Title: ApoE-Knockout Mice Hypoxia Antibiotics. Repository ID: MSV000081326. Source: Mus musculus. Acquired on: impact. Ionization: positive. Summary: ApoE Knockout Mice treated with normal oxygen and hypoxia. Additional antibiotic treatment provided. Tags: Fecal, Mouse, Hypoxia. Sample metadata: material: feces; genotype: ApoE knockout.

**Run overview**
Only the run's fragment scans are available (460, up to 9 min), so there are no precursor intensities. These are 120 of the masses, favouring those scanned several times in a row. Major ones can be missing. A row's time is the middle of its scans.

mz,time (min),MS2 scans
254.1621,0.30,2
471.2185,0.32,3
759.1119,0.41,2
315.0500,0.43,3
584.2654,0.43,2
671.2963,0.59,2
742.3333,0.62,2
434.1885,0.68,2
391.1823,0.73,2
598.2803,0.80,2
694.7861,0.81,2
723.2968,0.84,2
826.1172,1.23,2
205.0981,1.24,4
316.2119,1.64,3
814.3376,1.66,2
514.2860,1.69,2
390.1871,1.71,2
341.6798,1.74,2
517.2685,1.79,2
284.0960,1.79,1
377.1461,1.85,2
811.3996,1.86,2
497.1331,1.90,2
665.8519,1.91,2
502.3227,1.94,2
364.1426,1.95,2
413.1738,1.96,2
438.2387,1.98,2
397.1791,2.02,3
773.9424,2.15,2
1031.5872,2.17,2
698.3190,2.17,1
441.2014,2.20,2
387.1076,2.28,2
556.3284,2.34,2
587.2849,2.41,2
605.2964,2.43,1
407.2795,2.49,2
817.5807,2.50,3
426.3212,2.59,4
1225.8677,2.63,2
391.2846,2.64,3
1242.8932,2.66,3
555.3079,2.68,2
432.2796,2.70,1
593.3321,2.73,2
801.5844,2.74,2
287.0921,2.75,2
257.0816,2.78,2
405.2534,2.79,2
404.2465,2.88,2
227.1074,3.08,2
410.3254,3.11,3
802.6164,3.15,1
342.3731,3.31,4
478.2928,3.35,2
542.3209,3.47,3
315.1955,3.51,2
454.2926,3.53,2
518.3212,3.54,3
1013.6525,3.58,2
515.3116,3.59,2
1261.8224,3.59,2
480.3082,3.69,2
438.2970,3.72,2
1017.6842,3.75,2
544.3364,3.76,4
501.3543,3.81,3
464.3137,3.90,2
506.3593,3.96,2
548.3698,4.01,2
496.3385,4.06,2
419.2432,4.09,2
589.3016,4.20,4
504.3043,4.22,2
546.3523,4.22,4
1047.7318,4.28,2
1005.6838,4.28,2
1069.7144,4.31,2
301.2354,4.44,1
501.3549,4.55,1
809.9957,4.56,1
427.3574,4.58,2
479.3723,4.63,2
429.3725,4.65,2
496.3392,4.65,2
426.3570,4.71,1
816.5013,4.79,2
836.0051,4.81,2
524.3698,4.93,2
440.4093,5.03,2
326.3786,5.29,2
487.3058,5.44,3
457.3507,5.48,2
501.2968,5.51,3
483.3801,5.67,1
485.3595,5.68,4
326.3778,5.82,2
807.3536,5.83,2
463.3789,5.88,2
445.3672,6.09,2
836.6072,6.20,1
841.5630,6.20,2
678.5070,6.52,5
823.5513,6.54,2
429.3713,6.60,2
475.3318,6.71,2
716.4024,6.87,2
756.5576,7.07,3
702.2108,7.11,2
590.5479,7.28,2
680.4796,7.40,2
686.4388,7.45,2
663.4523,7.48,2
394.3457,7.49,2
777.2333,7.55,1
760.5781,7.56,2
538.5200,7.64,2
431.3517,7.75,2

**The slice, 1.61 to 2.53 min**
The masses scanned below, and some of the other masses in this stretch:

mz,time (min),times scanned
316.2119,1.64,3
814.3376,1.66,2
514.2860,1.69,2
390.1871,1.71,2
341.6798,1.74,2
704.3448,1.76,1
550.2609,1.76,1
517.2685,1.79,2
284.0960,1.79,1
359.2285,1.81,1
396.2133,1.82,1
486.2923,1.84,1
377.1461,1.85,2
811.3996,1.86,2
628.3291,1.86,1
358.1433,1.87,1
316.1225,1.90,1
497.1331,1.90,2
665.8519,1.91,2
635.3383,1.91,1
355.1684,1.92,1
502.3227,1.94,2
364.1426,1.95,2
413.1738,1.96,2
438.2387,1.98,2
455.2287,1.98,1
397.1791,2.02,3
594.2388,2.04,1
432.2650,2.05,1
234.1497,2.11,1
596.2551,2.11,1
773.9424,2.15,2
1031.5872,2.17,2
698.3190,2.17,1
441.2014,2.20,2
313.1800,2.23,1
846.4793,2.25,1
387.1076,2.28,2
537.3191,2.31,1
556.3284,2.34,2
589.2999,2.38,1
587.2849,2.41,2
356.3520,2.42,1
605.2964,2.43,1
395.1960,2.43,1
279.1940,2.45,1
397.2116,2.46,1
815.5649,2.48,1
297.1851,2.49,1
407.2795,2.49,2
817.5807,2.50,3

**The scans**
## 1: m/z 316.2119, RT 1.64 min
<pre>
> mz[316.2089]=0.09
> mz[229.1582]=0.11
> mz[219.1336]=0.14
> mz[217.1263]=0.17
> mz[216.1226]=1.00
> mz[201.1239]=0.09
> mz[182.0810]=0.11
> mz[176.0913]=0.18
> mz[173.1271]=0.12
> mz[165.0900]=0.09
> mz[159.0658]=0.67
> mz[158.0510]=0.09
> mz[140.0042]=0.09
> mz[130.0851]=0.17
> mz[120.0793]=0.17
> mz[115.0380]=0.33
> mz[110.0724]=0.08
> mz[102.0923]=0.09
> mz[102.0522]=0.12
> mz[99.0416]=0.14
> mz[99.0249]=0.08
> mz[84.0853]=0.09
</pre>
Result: Ion C16H30NO5+, likely [M+H]+ of C16H29NO5; structure open. Confidence 0.76.
Candidates for C16H29NO5 [M+H]+, with the chance of each:
  COC(=O)CCC(=O)OCCN1C(C)(C)CC(O)CC1(C)C 0.44
  C=C(CC(=O)OC)OOCCN1C(C)(C)CC(O)CC1(C)C 0.09
  COC(=O)CCC(=O)OCCN1C(C)(C)CCC(O)C1(C)C 0.04
  something else 0.43
Annotated peaks:
  102.0923 C5H12NO+
  115.0380 C5H7O3+
  159.0658 C7H11O4+
  176.0913 C7H14NO4+
  216.1226 C10H18NO4+

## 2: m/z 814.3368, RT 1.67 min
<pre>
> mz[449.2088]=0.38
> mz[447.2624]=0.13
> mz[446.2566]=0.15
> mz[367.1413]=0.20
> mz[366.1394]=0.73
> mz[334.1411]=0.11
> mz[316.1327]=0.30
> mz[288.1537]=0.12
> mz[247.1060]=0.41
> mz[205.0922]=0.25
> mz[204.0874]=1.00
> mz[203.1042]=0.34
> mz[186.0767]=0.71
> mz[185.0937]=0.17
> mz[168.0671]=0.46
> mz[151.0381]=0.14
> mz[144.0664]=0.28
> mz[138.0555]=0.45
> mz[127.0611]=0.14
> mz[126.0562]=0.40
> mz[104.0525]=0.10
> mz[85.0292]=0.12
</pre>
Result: Small ions: 144.0664 C6H10NO3+, 85.0292 C4H5O2+. Formula: undetermined. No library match.

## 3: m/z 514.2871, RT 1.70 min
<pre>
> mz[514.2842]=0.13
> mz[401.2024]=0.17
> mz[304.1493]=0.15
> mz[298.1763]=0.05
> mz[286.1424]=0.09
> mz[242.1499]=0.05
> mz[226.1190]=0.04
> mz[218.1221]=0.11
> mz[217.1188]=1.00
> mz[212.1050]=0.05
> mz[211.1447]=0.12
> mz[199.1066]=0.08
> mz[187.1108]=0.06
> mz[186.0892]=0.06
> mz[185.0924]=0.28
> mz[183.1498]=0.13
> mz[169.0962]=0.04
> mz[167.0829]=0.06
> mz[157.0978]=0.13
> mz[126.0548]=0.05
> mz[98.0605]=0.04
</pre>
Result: Ion C23H40N5O8+, likely [M+H]+ of C23H39N5O8; structure open. A better scan would help confirm this. Confidence 0.82.
Annotated peaks:
  98.0605 C5H8NO+
  126.0548 C6H8NO2+
  157.0978 C7H13N2O2+
  167.0829 C8H11N2O2+
  183.1498 C10H19N2O+
  185.0924 C8H13N2O3+
  211.1447 C11H19N2O2+
  217.1188 C9H17N2O4+
  226.1190 C10H16N3O3+
  242.1499 C11H20N3O3+
  298.1763 C14H24N3O4+
  401.2024 C17H29N4O7+
  514.2842 C23H40N5O8+ (precursor)

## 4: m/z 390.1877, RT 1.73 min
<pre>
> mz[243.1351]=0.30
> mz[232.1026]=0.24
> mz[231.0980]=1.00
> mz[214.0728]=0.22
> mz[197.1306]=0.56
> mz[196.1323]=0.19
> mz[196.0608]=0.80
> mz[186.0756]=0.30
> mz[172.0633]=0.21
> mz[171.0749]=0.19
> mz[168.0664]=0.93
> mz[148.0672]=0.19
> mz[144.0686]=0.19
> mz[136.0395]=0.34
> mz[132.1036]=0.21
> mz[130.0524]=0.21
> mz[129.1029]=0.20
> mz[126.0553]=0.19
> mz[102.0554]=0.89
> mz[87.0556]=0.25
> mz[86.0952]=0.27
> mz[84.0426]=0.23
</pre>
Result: Best ion formula, uncertain: C16H28N3O8+. Confidence 0.74.
Annotated peaks:
  87.0556 C3H7N2O+
  102.0554 C4H8NO2+
  126.0553 C6H8NO2+
  129.1029 C6H13N2O+
  132.1036 C6H14NO2+
  136.0395 C7H6NO2+
  168.0664 C8H10NO3+
  186.0756 C8H12NO4+
  196.0608 C9H10NO4+
  196.1323 C11H18NO2+
  197.1306 C10H17N2O2+
  214.0728 C9H12NO5+
  231.0980 C9H15N2O5+
  243.1351 C11H19N2O4+

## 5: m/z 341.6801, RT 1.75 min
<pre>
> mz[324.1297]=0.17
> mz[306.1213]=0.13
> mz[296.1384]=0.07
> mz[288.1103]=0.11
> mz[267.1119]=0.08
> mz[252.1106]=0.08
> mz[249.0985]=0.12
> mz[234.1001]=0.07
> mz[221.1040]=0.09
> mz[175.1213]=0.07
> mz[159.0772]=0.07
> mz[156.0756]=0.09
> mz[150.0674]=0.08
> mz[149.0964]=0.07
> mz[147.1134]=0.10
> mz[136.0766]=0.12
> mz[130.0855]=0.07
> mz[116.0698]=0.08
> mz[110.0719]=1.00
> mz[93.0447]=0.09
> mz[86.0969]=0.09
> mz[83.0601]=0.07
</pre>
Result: Small ions: 116.0698 C5H10NO2+, 86.0969 C5H12N+. Formula: undetermined. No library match.

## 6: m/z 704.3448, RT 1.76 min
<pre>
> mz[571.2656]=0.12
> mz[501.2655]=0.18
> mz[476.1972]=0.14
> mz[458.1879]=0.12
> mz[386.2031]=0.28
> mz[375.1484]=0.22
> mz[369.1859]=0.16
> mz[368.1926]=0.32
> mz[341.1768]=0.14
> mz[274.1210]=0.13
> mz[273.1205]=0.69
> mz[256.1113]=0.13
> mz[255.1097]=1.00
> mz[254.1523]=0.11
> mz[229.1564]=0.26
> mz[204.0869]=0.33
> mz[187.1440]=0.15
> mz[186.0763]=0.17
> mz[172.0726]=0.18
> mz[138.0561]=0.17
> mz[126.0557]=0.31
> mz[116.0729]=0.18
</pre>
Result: Ion C29H50N7O13+, likely [M+H]+ of C29H49N7O13; structure open. Confidence 0.85.
Annotated peaks:
  126.0557 C6H8NO2+
  138.0561 C7H8NO2+
  172.0726 C6H10N3O3+
  186.0763 C8H12NO4+
  187.1440 C9H19N2O2+
  229.1564 C11H21N2O3+

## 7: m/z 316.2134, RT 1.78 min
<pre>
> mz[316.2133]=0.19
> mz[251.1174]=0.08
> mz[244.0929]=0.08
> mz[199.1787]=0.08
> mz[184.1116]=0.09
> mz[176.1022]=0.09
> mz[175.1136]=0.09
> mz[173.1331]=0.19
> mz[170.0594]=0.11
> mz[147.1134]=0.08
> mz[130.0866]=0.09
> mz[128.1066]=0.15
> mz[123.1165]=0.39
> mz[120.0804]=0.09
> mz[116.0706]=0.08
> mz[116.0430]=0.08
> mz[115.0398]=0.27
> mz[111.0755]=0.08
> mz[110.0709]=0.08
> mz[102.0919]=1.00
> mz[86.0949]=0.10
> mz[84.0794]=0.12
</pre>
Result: Best ion formula, uncertain: C16H30NO5+. A better scan would help confirm this. Confidence 0.72.
Candidates for C16H29NO5 [M+H]+, with the chance of each:
  COC(=O)CCC(=O)OCCN1C(C)(C)CC(O)CC1(C)C 0.25
  C=C(CC(=O)OC)OOCCN1C(C)(C)CC(O)CC1(C)C 0.04
  COC(=O)CCC(=O)OCCN1C(C)(C)CCC(O)C1(C)C 0.03
  something else 0.68
Annotated peaks:
  102.0919 C5H12NO+
  115.0398 C5H7O3+
  116.0706 C5H10NO2+
  120.0804 C8H10N+
  123.1165 C9H15+
  128.1066 C7H14NO+
  130.0866 C6H12NO2+
  173.1331 C13H17+
  184.1116 C13H14N+
  316.2133 C16H30NO5+ (precursor)

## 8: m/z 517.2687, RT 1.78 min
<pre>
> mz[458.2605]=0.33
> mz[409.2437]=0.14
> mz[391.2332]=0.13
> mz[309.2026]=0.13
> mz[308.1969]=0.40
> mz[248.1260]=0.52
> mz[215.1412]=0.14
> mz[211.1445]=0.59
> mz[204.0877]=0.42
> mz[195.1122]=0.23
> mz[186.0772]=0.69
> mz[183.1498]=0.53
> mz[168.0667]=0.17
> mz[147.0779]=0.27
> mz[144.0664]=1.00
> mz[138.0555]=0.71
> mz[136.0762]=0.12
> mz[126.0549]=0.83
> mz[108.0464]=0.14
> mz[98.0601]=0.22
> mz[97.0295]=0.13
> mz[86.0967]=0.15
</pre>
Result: Small ions: 144.0664 C6H10NO3+, 86.0967 C5H12N+. Formula: undetermined. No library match.

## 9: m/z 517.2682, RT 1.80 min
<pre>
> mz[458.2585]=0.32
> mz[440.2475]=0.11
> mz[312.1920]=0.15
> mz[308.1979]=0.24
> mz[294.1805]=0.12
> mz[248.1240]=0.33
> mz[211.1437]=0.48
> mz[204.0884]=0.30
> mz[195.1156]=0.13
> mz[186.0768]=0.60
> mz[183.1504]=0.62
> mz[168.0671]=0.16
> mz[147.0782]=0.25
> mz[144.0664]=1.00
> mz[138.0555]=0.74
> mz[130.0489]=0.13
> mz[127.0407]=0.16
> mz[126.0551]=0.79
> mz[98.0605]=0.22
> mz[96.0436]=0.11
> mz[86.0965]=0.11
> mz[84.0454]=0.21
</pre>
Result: Small ions: 144.0664 C6H10NO3+, 86.0965 C5H12N+, 84.0454 C4H6NO+. Formula: undetermined. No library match.

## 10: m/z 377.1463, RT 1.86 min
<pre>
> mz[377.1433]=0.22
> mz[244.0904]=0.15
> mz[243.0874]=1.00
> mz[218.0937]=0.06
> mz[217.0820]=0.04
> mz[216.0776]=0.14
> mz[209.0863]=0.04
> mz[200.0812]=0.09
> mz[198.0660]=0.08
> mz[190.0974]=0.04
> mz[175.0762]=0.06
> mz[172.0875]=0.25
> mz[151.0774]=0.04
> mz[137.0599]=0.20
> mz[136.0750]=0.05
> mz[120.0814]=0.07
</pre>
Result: Likely Riboflavin, Cc1cc2nc3c(=O)[nH]c(=O)nc-3n(CC(O)C(O)C(O)CO)c2cc1C (C17H20N4O6, [M+H]+). Confidence 0.89. Class: Pteridines and derivatives.
Candidates for C17H20N4O6 [M+H]+, with the chance of each:
  Riboflavin, Cc1cc2nc3c(=O)[nH]c(=O)nc-3n(CC(O)C(O)C(O)CO)c2cc1C 0.89
  something else 0.11
Annotated peaks:
  120.0814 C8H10N+
  137.0599 C8H9O2+
  172.0875 C10H10N3+
  175.0762 C11H11O2+
  190.0974 C10H12N3O+
  198.0660 C11H8N3O+
  200.0812 C11H10N3O+
  216.0776 C11H10N3O2+
  218.0937 C11H12N3O2+
  377.1433 C17H21N4O6+ (precursor)

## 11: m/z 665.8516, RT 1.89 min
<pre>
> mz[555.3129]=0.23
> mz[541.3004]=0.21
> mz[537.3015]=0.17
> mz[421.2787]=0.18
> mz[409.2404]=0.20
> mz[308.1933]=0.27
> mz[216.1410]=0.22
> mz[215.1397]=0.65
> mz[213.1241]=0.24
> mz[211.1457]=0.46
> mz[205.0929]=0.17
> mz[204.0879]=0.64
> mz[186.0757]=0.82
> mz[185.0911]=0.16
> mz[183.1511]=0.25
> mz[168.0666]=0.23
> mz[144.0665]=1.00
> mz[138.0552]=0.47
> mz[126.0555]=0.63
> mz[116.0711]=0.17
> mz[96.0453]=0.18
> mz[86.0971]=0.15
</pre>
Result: Small ions: 144.0665 C6H10NO3+, 116.0711 C5H10NO2+, 86.0971 C5H12N+. Formula: undetermined. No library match.

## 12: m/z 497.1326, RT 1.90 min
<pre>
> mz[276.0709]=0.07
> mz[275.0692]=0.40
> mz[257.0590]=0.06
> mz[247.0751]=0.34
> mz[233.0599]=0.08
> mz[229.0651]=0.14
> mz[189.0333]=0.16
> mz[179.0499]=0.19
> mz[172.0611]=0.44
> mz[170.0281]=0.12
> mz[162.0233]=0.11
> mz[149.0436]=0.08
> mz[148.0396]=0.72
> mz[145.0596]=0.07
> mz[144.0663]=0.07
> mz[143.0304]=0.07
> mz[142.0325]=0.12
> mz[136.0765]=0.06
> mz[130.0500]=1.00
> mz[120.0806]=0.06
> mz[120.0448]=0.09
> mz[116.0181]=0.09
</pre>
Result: Ion C20H25N4O9S+, likely [M+H]+ of C20H24N4O9S; structure open. Confidence 0.79. Class: Carboxylic acids and derivatives.
Candidates for C20H24N4O9S [M+H]+, with the chance of each:
  CC(=O)NC(CCC(=O)NC(CSC(=O)c1ccccc1NC=O)C(=O)NCC(=O)O)C(=O)O (in silico) 0.10
  something else 0.90
Annotated peaks:
  116.0181 C4H6NOS+
  120.0448 C7H6NO+
  120.0806 C8H10N+
  130.0500 C5H8NO3+
  136.0765 C8H10NO+
  142.0325 C6H8NOS+
  144.0663 C6H10NO3+
  148.0396 C8H6NO2+
  162.0233 C5H8NO3S+
  170.0281 C7H8NO2S+
  172.0611 C7H10NO4+

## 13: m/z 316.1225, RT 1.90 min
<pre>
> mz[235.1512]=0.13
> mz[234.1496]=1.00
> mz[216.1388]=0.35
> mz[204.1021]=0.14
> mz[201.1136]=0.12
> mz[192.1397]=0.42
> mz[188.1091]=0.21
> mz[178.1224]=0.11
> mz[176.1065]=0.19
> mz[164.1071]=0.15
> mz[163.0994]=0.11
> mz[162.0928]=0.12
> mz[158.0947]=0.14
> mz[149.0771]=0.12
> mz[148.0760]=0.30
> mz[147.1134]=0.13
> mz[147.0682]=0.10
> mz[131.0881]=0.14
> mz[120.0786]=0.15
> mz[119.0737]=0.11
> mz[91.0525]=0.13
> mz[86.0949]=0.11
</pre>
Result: Formula: undetermined. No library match.

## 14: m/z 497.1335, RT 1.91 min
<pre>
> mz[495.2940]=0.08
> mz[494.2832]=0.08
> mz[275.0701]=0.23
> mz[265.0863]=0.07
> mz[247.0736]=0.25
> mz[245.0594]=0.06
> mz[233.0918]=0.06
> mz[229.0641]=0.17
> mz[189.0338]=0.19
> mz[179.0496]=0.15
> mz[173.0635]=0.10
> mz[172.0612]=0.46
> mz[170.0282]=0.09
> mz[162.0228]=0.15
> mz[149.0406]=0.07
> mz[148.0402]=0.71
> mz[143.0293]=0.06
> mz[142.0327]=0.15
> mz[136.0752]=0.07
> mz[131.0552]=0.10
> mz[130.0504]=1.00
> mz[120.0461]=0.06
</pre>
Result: Ion C20H25N4O9S+, likely [M+H]+ of C20H24N4O9S; structure open. Confidence 0.78. Class: Carboxylic acids and derivatives.
Candidates for C20H24N4O9S [M+H]+, with the chance of each:
  CC(=O)NC(CCC(=O)NC(CSC(=O)c1ccccc1NC=O)C(=O)NCC(=O)O)C(=O)O (in silico) 0.10
  something else 0.90
Annotated peaks:
  120.0461 C7H6NO+
  130.0504 C5H8NO3+
  136.0752 C8H10NO+
  142.0327 C6H8NOS+
  148.0402 C8H6NO2+
  162.0228 C5H8NO3S+
  170.0282 C7H8NO2S+
  172.0612 C7H10NO4+
  233.0918 C12H13N2O3+

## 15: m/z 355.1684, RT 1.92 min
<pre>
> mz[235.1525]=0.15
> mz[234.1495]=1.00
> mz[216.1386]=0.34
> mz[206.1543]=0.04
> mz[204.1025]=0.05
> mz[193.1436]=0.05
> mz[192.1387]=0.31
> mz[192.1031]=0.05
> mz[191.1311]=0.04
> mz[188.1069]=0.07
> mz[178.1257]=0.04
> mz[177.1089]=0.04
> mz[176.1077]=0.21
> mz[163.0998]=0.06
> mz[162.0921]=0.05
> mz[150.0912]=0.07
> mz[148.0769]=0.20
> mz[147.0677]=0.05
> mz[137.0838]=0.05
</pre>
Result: Ranked ion formulas (unconfirmed): C17H27N2O4S+, score 0.14. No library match.

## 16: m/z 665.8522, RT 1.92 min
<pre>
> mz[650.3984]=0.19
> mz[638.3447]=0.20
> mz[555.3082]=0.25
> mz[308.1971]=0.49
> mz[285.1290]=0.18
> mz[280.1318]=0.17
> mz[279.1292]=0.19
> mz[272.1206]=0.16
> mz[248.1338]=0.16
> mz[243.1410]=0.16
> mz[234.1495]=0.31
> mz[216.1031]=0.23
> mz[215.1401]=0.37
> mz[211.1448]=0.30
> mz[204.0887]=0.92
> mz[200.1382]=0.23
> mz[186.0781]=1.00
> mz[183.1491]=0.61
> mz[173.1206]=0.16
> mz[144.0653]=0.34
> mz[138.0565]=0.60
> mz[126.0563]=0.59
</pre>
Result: Small ions: 138.0565 C7H8NO2+, 126.0563 C6H8NO2+. Formula: undetermined. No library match.

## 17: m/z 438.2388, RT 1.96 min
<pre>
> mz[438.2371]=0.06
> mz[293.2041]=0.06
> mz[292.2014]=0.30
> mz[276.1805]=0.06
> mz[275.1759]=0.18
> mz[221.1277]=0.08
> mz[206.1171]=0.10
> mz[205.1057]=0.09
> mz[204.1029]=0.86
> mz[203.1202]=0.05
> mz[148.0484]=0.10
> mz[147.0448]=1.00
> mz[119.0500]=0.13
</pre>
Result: Level 3: C25H31N3O4 | [M+H]+ | Dicoumaroyl Spermidine or isomer | C(CCCNC(=O)C=Cc1ccc(O)cc1)NCCCNC(=O)C=Cc1ccc(O)cc1.
Annotated peaks:
  119.0500 C8H7O+
  147.0448 C9H7O2+
  203.1202 C12H15N2O+
  204.1029 C12H14NO2+
  221.1277 C12H17N2O2+
  275.1759 C16H23N2O2+
  292.2014 C16H26N3O2+
  438.2371 C25H32N3O4+ (precursor)

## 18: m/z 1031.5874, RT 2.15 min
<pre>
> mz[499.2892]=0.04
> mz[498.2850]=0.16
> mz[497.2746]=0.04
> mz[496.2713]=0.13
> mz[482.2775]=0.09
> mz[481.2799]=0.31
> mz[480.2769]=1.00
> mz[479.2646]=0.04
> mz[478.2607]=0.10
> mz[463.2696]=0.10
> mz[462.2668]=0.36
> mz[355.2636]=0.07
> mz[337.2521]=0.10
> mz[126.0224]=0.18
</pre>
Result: Composition C52H91N2O14S2+; not identified further. Confidence 1.00. Class: Steroids and steroid derivatives.
Annotated peaks:
  126.0224 C2H8NO3S+
  355.2636 C24H35O2+

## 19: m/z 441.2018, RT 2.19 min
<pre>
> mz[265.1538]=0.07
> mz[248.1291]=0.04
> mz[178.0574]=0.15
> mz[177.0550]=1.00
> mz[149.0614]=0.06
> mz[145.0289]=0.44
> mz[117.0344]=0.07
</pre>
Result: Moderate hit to Diferuloyl putrescine, COc1cc(C=CC(=O)NCCCCNC(=O)C=Cc2ccc(O)c(OC)c2)ccc1O; C24H28N2O6 as [M+H]+. The formula is firmer than the structure.
Annotated peaks:
  117.0344 C8H5O+
  145.0289 C9H5O2+
  149.0614 C9H9O2+
  177.0550 C10H9O3+
  248.1291 C14H18NO3+
  265.1538 C14H21N2O3+

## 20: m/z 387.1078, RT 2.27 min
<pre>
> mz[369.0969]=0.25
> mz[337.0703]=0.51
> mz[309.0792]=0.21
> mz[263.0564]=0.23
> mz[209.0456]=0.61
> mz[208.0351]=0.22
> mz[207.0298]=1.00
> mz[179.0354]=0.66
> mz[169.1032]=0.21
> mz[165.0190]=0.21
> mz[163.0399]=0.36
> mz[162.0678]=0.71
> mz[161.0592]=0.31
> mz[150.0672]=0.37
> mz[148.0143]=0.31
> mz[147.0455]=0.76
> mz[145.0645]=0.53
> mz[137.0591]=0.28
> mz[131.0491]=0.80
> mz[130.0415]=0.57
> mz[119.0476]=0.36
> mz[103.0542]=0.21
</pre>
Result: Tentative: Cleomiscosin A (C20H18O8, [M+H]+), COc1cc(C2Oc3c(OC)cc4ccc(=O)oc4c3OC2CO)ccc1O, or a close isomer. Belongs to Coumarinolignans.
Annotated peaks:
  103.0542 C8H7+
  131.0491 C9H7O+
  137.0591 C8H9O2+
  145.0645 C10H9O+
  147.0455 C9H7O2+
  161.0592 C10H9O2+
  163.0399 C9H7O3+
  179.0354 C9H7O4+
  207.0298 C10H7O5+
  209.0456 C10H9O5+
  263.0564 C13H11O6+
  309.0792 C18H13O5+ (C2H6O3 lost)
  337.0703 C19H13O6+
  369.0969 C20H17O7+ (H2O lost)

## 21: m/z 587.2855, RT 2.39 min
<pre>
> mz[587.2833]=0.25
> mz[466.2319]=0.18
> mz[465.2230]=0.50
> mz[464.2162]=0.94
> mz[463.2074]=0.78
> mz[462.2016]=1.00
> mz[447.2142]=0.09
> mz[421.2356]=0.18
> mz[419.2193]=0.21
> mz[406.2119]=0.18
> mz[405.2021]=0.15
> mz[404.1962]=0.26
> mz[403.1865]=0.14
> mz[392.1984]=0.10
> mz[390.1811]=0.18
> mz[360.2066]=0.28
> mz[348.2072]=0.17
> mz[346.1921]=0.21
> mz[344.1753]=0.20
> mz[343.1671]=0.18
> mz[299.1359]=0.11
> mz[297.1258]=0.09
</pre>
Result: Ion C33H39N4O6+, likely [M+H]+ of C33H38N4O6; structure open. Confidence 0.96.
Annotated peaks:
  299.1359 C12H19N4O5+
  343.1671 C19H23N2O4+
  344.1753 C22H22N3O+
  346.1921 C22H24N3O+
  348.2072 C22H26N3O+
  360.2066 C23H26N3O+
  390.1811 C23H24N3O3+
  392.1984 C23H26N3O3+
  403.1865 C21H27N2O6+
  404.1962 C24H26N3O3+
  405.2021 C21H29N2O6+
  406.2119 C24H28N3O3+
  419.2193 C22H31N2O6+
  447.2142 C28H31O5+
  462.2016 C26H28N3O5+
  464.2162 C26H30N3O5+
  466.2319 C26H32N3O5+
  587.2833 C33H39N4O6+ (precursor)

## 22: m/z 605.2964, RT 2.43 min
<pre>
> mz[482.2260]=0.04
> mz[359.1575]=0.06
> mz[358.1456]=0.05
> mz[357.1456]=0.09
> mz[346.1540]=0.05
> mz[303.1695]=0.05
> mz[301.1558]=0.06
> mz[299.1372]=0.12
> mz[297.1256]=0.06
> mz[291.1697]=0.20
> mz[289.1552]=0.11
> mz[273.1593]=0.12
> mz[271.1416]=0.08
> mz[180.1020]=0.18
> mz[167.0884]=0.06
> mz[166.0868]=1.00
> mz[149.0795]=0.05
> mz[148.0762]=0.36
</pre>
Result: Ion C33H41N4O7+, likely [M+H]+ of C33H40N4O7; structure open. Confidence 0.84. Class: Tetrapyrroles and derivatives.
Annotated peaks:
  148.0762 C9H10NO+
  166.0868 C9H12NO2+
  180.1020 C10H14NO2+
  271.1416 C11H19N4O4+
  273.1593 C16H21N2O2+
  289.1552 C16H21N2O3+
  297.1256 C17H17N2O3+
  299.1372 C12H19N4O5+
  301.1558 C17H21N2O3+
  357.1456 C19H21N2O5+
  358.1456 C23H20NO3+
  359.1575 C14H23N4O7+
  482.2260 C26H32N3O6+

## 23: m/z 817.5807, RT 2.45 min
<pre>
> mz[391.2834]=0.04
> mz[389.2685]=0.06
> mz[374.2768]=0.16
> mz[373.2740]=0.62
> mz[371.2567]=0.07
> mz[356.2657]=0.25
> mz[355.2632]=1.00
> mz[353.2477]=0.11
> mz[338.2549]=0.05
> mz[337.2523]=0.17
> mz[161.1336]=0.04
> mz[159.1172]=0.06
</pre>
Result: Composition C48H81O10+; not identified further. Confidence 1.00.
Annotated peaks:
  159.1172 C12H15+
  161.1336 C12H17+
  337.2523 C24H33O+
  353.2477 C24H33O2+
  355.2632 C24H35O2+
  371.2567 C24H35O3+
  373.2740 C24H37O3+
  389.2685 C24H37O4+
  391.2834 C24H39O4+

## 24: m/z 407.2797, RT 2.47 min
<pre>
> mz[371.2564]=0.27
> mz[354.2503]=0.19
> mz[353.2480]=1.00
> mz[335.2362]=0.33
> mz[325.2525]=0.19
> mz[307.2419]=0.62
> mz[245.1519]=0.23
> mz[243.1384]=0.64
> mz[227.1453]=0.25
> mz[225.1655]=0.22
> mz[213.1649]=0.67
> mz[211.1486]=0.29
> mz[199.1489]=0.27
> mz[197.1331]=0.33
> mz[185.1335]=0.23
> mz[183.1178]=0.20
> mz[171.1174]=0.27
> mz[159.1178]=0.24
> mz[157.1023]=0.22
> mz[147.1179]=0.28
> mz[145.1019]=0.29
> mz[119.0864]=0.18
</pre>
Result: Putatively 3-alpha-7-beta-12-keto (C24H38O5, [M+H]+): C(C)(CCC(=O)O)C1CCC2C3C(O)CC4CC(O)CCC4(C)C3CC(=O)C12C. (Lipids and lipid-like molecules > Steroids and steroid derivatives).
Annotated peaks:
  119.0864 C9H11+
  145.1019 C11H13+
  147.1179 C11H15+
  157.1023 C12H13+
  159.1178 C12H15+
  171.1174 C13H15+
  183.1178 C14H15+
  185.1335 C14H17+
  197.1331 C15H17+
  199.1489 C15H19+
  211.1486 C16H19+
  213.1649 C16H21+
  307.2419 C23H31+
  325.2525 C23H33O+
  335.2362 C24H31O+
  353.2480 C24H33O2+ (3 H2O lost)
  371.2564 C24H35O3+ (2 H2O lost)

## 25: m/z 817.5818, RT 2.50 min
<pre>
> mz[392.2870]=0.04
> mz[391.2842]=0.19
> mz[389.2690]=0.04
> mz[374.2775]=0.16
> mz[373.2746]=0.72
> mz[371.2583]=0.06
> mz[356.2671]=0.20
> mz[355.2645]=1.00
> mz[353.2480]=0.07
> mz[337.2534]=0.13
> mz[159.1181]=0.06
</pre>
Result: Composition C48H81O10+; not identified further. Confidence 1.00. Class: Steroids and steroid derivatives.
Annotated peaks:
  159.1181 C12H15+
  337.2534 C24H33O+
  353.2480 C24H33O2+
  355.2645 C24H35O2+
  371.2583 C24H35O3+
  373.2746 C24H37O3+
  389.2690 C24H37O4+
  391.2842 C24H39O4+

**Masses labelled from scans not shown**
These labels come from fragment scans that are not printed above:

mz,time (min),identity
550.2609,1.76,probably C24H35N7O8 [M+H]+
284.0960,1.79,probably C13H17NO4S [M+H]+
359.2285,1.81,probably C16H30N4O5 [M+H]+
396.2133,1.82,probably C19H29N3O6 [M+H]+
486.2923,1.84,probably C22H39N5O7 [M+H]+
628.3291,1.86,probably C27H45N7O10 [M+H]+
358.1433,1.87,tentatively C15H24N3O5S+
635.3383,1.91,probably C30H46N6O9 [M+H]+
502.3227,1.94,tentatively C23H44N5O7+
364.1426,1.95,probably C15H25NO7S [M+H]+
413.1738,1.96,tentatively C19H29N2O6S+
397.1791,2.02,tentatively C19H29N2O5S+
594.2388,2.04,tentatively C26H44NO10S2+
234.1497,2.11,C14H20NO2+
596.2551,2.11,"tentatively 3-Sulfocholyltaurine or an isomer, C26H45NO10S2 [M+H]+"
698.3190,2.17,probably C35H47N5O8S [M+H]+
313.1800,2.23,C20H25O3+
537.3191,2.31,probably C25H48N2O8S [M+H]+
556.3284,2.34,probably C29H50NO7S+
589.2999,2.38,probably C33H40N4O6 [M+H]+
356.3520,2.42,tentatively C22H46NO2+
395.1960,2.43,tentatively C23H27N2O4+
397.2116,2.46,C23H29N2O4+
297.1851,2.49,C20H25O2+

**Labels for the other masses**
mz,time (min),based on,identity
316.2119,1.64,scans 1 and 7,probably C16H29NO5 [M+H]+
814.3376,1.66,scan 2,unassigned
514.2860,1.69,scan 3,probably C23H39N5O8 [M+H]+
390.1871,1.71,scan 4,tentatively C16H28N3O8+
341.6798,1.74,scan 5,unassigned
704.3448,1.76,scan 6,probably C29H49N7O13 [M+H]+
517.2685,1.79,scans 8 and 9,unassigned
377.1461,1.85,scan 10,"likely Riboflavin, C17H20N4O6 [M+H]+"
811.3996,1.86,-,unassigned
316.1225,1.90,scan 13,unassigned
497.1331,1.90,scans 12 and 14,probably C20H24N4O9S [M+H]+
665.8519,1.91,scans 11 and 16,unassigned
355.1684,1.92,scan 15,unassigned
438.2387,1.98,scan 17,"tentatively Dicoumaroyl Spermidine or an isomer, C25H31N3O4 [M+H]+"
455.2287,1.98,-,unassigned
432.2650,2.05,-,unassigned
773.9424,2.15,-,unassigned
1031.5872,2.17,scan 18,C52H91N2O14S2+
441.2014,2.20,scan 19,"tentatively Diferuloyl putrescine or an isomer, C24H28N2O6 [M+H]+"
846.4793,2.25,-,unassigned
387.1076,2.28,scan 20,"tentatively Cleomiscosin A or an isomer, C20H18O8 [M+H]+"
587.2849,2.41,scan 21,probably C33H38N4O6 [M+H]+
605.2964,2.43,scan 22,probably C33H40N4O7 [M+H]+
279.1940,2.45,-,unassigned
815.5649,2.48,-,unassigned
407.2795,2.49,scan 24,"putatively 3-alpha-7-beta-12-keto, C24H38O5 [M+H]+"
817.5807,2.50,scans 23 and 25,C48H81O10+